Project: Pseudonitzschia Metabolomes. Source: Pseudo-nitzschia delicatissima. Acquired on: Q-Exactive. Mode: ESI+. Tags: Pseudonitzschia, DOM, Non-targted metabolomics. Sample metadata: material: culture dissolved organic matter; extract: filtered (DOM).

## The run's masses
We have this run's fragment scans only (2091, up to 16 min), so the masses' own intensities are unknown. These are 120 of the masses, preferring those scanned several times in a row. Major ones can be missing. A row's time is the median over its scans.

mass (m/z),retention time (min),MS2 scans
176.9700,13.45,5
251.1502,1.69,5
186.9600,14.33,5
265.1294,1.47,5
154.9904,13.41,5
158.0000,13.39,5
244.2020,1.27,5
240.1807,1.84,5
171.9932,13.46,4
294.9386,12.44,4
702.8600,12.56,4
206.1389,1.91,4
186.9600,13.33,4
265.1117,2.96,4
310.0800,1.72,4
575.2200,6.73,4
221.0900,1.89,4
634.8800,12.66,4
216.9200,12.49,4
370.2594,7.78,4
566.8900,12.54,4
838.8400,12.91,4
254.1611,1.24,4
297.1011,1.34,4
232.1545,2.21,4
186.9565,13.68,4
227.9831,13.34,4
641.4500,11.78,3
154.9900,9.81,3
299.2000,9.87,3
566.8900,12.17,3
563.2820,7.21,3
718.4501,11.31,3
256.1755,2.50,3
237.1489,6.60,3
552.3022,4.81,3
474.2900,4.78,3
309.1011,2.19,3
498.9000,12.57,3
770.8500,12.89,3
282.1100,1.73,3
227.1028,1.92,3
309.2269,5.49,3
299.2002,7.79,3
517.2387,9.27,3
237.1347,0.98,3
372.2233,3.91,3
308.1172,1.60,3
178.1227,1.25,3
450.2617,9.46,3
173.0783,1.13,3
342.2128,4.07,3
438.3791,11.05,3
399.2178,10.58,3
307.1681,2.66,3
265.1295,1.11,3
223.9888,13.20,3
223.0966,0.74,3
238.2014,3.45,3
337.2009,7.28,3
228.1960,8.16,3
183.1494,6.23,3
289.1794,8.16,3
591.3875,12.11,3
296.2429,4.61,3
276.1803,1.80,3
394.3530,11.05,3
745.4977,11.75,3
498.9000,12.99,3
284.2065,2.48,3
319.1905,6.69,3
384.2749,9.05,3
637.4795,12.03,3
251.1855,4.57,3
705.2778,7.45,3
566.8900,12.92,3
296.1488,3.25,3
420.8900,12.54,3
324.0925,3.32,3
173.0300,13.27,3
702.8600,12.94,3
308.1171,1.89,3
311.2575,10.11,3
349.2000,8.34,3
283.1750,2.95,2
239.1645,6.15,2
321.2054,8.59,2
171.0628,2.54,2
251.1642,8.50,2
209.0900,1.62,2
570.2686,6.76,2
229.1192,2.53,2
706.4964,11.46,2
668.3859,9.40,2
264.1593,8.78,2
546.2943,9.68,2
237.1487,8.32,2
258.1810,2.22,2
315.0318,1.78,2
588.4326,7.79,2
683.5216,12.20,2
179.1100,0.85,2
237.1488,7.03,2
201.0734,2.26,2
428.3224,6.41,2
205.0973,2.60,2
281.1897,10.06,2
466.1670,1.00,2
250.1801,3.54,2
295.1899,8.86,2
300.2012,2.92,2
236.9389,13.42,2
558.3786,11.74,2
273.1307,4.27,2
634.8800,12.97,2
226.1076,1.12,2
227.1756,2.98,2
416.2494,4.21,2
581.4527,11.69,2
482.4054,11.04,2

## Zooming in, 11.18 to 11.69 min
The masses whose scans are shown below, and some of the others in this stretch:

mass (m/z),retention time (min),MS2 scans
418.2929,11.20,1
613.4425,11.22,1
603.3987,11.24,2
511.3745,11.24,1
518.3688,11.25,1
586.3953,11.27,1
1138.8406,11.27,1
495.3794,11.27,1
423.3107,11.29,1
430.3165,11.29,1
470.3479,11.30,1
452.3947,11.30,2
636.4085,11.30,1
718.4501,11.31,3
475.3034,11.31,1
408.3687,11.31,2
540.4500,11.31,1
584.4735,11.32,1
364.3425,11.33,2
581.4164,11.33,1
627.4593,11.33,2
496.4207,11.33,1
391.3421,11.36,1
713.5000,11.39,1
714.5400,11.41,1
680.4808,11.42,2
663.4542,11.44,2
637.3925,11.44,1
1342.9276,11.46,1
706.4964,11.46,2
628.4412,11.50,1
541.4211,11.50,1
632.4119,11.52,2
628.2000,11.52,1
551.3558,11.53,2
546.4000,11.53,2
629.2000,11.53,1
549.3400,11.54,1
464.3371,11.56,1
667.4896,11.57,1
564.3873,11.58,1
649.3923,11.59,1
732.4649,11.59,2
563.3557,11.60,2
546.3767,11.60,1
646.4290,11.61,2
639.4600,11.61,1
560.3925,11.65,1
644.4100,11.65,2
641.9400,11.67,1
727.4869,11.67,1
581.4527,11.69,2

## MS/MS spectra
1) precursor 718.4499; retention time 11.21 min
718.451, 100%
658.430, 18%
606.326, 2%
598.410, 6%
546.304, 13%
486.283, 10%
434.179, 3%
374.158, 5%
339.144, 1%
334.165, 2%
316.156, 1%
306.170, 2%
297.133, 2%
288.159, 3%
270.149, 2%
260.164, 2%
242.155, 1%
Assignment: Formula candidates: C33H69NO13P+ 0.30; C38H65NNaO10+ 0.29. Mass differences fit C2H4O2 to 658.430.

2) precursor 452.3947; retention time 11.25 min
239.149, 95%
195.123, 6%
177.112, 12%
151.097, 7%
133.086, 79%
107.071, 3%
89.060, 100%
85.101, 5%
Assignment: Assigned product ions: 239.149 C10H23O6+, 151.097 C6H15O4+. [M+NH4]+ of C24H50O6; probably CCCCCCCCCCCCCCOCCOCCOCCOCCOCCO or a near isomer. Class: Organooxygen compounds.

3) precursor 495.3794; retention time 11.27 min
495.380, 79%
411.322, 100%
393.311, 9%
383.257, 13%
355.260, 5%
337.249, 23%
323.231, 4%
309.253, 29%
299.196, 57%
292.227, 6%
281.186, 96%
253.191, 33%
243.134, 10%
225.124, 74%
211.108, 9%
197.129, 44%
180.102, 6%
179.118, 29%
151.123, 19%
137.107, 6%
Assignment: Peaks explained: 411.322 C23H43N2O4+, 281.186 C15H25N2O3+, 225.124 C11H17N2O3+. The ion is C28H51N2O5+. Class: Carboxylic acids and derivatives.

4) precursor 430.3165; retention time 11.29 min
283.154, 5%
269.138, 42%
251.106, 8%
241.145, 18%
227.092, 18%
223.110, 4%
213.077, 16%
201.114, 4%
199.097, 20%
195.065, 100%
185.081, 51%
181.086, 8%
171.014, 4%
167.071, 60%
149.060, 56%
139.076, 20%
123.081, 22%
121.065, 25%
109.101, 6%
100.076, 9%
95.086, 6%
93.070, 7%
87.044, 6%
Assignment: Assigned product ions: 195.065 C10H11O4+, 167.071 C9H11O3+. Likely formula C23H40O6 ([M+NH4]+, ion C23H44NO6+).

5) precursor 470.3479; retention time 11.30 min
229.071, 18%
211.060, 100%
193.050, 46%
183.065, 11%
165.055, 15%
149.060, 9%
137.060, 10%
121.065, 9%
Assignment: Fragments: 211.060 C10H11O5+, 193.050 C10H9O4+. Likely formula C26H44O6 ([M+NH4]+, ion C26H48NO6+).

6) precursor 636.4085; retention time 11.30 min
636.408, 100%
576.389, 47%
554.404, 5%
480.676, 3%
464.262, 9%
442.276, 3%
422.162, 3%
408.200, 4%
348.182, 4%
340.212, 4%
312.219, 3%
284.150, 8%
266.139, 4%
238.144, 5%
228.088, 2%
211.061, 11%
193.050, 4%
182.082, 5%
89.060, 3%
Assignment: Likely formula C33H59NO9 ([M+Na]+, ion C33H59NNaO9+). This ion alone may not settle the call.

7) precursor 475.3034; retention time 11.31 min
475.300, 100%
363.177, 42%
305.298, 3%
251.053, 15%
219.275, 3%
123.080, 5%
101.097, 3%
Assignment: Comes out with scan 5, and together they fit one molecule, C26H44O6, as [M+NH4]+ there and [M+Na]+ here. From this scan alone: Formula candidates: C26H44NaO6+ 0.24. Small ions: 101.097 C6H13O+.

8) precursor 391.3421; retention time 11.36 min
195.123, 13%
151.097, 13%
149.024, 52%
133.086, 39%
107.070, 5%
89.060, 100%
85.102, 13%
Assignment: Fragment formulas: 195.123 C8H19O5+, 151.097 C6H15O4+. [M+H]+ of C22H46O5; probably 2-[2-[2-(2-tetradecoxyethoxy)ethoxy]ethoxy]ethanol, CCCCCCCCCCCCCCOCCOCCOCCOCCO or a near isomer. Class: Organooxygen compounds.

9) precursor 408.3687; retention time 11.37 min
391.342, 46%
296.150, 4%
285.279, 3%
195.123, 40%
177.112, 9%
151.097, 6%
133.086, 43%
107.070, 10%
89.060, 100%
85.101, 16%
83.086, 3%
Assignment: Appears at about the same time as scan 8, and together they fit one molecule, C22H46O5, as [M+H]+ there and [M+NH4]+ here. Fragments: 391.342 C22H47O5+, 195.123 C8H19O5+, 151.097 C6H15O4+, 107.070 C4H11O3+, 85.101 C6H13+. [M+NH4]+ of C22H46O5; a weak lead is 2-[2-[2-(2-tetradecoxyethoxy)ethoxy]ethoxy]ethanol, CCCCCCCCCCCCCCOCCOCCOCCOCCO or something close to it. Class: Organooxygen compounds.

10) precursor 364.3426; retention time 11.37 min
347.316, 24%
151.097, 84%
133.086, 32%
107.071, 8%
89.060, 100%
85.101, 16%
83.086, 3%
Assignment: Assigned ions: 347.316 C20H43O4+, 151.097 C6H15O4+, 107.071 C4H11O3+, 85.101 C6H13+. [M+NH4]+ of C20H42O4; a weak lead is 2-[2-(2-tetradecoxyethoxy)ethoxy]ethanol, CCCCCCCCCCCCCCOCCOCCOCCO or something close to it. Class: Organooxygen compounds.

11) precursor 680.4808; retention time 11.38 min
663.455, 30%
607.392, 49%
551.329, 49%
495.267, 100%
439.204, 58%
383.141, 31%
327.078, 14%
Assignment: Fragment formulas: 607.392 C38H56O4P+, 495.267 C30H40O4P+, 439.204 C26H32O4P+. Likely Tris(2,4-di-tert-butylphenyl)phosphate, CC(C)(C)c1ccc(OP(=O)(Oc2ccc(C(C)(C)C)cc2C(C)(C)C)Oc2ccc(C(C)(C)C)cc2C(C)(C)C)c(C(C)(C)C)c1 (C42H63O4P, [M+NH4]+). Class: Organic phosphoric acids and derivatives.
Chance of each structure for C42H63O4P [M+NH4]+:
- Tris(2,4-di-tert-butylphenyl)phosphate, CC(C)(C)c1ccc(OP(=O)(Oc2ccc(C(C)(C)C)cc2C(C)(C)C)Oc2ccc(C(C)(C)C)cc2C(C)(C)C)c(C(C)(C)C)c1: 84%
- none of these: 16%

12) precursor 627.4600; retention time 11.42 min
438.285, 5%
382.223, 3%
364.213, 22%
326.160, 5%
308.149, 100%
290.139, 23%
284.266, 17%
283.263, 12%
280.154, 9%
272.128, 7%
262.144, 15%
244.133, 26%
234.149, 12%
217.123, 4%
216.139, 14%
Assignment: Formula candidates: C34H63N2O8+ 0.16.

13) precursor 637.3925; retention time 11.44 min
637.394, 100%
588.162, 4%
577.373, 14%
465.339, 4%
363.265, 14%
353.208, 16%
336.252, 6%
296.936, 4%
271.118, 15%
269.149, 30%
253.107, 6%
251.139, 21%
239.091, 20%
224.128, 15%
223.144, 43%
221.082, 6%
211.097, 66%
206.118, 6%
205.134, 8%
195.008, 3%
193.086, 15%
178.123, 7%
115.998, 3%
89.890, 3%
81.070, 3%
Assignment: Mass differences fit C2H4O2 to 577.373. Small ions: 81.070 C6H9+.

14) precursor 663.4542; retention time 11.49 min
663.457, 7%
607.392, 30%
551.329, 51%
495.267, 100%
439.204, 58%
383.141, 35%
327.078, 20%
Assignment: Appears at about the same time as scan 11, and the two masses fit one molecule, C42H63O4P, as [M+NH4]+ there and [M+H]+ here. Assigned product ions: 607.392 C38H56O4P+, 551.329 C34H48O4P+, 495.267 C30H40O4P+, 439.204 C26H32O4P+, 383.141 C22H24O4P+. [M+H]+, C42H63O4P, CC(C)(C)c1ccc(OP(=O)(Oc2ccc(C(C)(C)C)cc2C(C)(C)C)Oc2ccc(C(C)(C)C)cc2C(C)(C)C)c(C(C)(C)C)c1, Tris(2,4-di-tert-butylphenyl)phosphate [level 2]. Belongs to Organic acids and derivatives > Organic phosphoric acids and derivatives.

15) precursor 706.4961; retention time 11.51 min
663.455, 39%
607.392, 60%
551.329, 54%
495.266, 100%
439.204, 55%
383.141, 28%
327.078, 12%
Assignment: Formula candidates: C44H69NO4P+ 0.10.

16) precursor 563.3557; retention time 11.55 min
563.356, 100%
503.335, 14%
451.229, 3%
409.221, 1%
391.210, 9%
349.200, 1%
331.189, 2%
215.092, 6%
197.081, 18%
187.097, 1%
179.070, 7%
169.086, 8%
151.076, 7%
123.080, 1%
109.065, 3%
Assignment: Tentative composition C30H52NaO8+. This ion alone may not settle the call.

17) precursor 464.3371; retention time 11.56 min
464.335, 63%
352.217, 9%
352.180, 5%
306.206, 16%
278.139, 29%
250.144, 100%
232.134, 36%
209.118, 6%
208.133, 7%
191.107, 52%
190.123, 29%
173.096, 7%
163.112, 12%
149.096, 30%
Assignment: The ion is C27H46NO5+.

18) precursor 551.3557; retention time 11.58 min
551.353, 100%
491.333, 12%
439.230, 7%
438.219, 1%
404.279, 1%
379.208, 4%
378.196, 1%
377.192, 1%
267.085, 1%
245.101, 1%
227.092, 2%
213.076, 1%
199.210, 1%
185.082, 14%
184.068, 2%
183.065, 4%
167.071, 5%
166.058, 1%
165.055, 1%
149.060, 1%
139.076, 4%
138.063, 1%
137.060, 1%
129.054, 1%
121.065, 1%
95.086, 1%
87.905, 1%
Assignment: Fragment formulas: 439.230 C21H36NaO8+, 185.082 C9H13O4+, 167.071 C9H11O3+. Likely formula C29H52O8 ([M+Na]+, ion C29H52NaO8+).

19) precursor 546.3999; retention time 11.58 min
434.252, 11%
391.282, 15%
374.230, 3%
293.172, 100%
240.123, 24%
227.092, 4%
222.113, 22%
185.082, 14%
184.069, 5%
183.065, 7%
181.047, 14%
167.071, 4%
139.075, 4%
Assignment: Appears at about the same time as scan 18, and together they fit one molecule, C29H52O8, as [M+Na]+ there and [M+NH4]+ here. So this ion is probably C29H56NO8+.

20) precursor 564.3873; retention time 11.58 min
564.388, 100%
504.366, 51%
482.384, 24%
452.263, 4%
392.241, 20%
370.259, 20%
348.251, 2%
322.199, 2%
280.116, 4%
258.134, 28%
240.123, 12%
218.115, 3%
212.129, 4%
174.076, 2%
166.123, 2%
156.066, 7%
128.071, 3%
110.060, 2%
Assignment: Fragments: 504.366 C28H51NNaO5+, 258.134 C12H20NO5+. Likely formula C30H55NO7 ([M+Na]+, ion C30H55NNaO7+).

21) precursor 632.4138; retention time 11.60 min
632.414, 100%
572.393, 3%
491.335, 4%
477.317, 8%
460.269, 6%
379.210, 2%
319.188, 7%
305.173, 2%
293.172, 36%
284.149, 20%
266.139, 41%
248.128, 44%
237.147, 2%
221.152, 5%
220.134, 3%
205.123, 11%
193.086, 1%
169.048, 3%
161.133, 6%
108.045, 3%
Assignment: Tentative composition C34H59NNaO8+. This ion alone may not settle the call.

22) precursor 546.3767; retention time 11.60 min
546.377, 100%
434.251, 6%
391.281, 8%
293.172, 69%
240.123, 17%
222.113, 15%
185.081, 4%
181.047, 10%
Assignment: Tentative composition C32H52NO6+. A better scan would help confirm this.

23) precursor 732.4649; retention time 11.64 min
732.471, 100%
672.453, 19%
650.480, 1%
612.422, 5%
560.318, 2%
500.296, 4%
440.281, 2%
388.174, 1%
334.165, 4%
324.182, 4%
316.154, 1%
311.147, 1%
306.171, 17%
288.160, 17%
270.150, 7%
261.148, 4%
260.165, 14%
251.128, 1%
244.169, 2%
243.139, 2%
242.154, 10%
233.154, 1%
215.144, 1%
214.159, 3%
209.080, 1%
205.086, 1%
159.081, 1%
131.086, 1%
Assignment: Small ions: 131.086 C10H11+.

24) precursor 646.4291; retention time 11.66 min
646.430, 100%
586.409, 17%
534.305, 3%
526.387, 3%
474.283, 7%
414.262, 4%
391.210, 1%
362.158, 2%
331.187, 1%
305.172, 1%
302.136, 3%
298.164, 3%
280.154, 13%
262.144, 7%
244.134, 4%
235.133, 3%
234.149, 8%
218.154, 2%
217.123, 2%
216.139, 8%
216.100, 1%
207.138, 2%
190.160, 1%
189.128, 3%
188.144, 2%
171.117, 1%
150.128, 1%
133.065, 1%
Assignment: Likely formula C35H61NO8 ([M+Na]+, ion C35H61NNaO8+).

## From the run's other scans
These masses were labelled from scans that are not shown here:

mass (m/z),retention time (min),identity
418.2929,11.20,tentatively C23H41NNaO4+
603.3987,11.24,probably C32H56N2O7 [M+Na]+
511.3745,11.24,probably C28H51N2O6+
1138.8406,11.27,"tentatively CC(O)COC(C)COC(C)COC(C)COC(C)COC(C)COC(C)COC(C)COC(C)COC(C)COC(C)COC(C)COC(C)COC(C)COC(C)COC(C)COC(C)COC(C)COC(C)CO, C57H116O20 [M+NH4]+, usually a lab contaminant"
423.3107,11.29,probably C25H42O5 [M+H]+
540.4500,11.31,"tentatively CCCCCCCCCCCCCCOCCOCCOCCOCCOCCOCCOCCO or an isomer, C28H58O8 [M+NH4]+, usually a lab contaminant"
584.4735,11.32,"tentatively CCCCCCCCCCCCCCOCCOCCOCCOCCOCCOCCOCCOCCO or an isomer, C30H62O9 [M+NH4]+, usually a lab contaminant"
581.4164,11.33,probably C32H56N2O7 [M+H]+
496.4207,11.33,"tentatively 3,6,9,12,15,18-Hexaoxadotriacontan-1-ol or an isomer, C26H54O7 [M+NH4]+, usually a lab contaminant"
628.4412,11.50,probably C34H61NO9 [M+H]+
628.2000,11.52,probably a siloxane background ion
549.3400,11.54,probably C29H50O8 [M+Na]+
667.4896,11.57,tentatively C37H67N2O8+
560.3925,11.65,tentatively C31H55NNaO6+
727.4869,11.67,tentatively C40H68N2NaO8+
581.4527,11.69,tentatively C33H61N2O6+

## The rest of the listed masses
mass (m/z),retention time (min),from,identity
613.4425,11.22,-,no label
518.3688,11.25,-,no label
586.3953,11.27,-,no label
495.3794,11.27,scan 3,C28H51N2O5+
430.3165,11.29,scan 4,probably C23H40O6 [M+NH4]+
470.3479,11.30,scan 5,probably C26H44O6 [M+NH4]+
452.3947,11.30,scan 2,"likely CCCCCCCCCCCCCCOCCOCCOCCOCCOCCO or an isomer, C24H50O6 [M+NH4]+, usually a lab contaminant"
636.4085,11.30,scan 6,probably C33H59NO9 [M+Na]+
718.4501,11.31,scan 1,no label
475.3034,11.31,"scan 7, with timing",probably [M+Na]+ of the molecule that gives 470.3479 (C26H44O6)
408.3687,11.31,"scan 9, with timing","probably [M+NH4]+ of the molecule that gives 391.3421 (C22H46O5), usually a lab contaminant"
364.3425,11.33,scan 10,"tentatively 2-[2-(2-tetradecoxyethoxy)ethoxy]ethanol or an isomer, C20H42O4 [M+NH4]+, usually a lab contaminant"
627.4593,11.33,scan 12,no label
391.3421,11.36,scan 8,"likely 2-[2-[2-(2-tetradecoxyethoxy)ethoxy]ethoxy]ethanol or an isomer, C22H46O5 [M+H]+, usually a lab contaminant"
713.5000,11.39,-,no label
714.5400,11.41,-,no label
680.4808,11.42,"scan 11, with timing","probably [M+NH4]+ of the molecule that gives 663.4542 (putatively Tris(2,4-di-tert-butylphenyl)phosphate), usually a lab contaminant"
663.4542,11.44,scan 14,"putatively Tris(2,4-di-tert-butylphenyl)phosphate, C42H63O4P [M+H]+, usually a lab contaminant"
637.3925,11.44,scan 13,no label
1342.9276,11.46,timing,"probably [2M+NH4]+ of the molecule that gives 663.4542 (putatively Tris(2,4-di-tert-butylphenyl)phosphate), usually a lab contaminant"
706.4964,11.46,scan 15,no label
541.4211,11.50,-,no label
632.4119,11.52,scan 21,tentatively C34H59NNaO8+
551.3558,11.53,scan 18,probably C29H52O8 [M+Na]+
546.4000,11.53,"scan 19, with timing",probably [M+NH4]+ of the molecule that gives 551.3558 (C29H52O8)
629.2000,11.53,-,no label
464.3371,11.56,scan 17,C27H46NO5+
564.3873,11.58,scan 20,probably C30H55NO7 [M+Na]+
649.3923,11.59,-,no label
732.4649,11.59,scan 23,no label
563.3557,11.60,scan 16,tentatively C30H52NaO8+
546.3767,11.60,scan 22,tentatively C32H52NO6+
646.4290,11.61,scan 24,probably C35H61NO8 [M+Na]+
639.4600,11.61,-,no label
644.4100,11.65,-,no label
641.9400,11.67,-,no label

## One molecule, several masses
- At 11.30 min, 2 masses probably come from one molecule, C26H44O6: 470.3479 [M+NH4]+ and 475.3034 [M+Na]+.
- At 11.36 min, 2 masses probably come from one molecule, likely 2-[2-[2-(2-tetradecoxyethoxy)ethoxy]ethoxy]ethanol or an isomer (C22H46O5), usually a lab contaminant: 391.3421 [M+H]+ and 408.3687 [M+NH4]+.
- At 11.44 min, 3 masses probably come from one molecule, putatively Tris(2,4-di-tert-butylphenyl)phosphate (C42H63O4P), usually a lab contaminant: 663.4542 [M+H]+, 680.4808 [M+NH4]+ and 1342.9276 [2M+NH4]+.
- At 11.53 min, 2 masses probably come from one molecule, C29H52O8: 551.3558 [M+Na]+ and 546.4000 [M+NH4]+.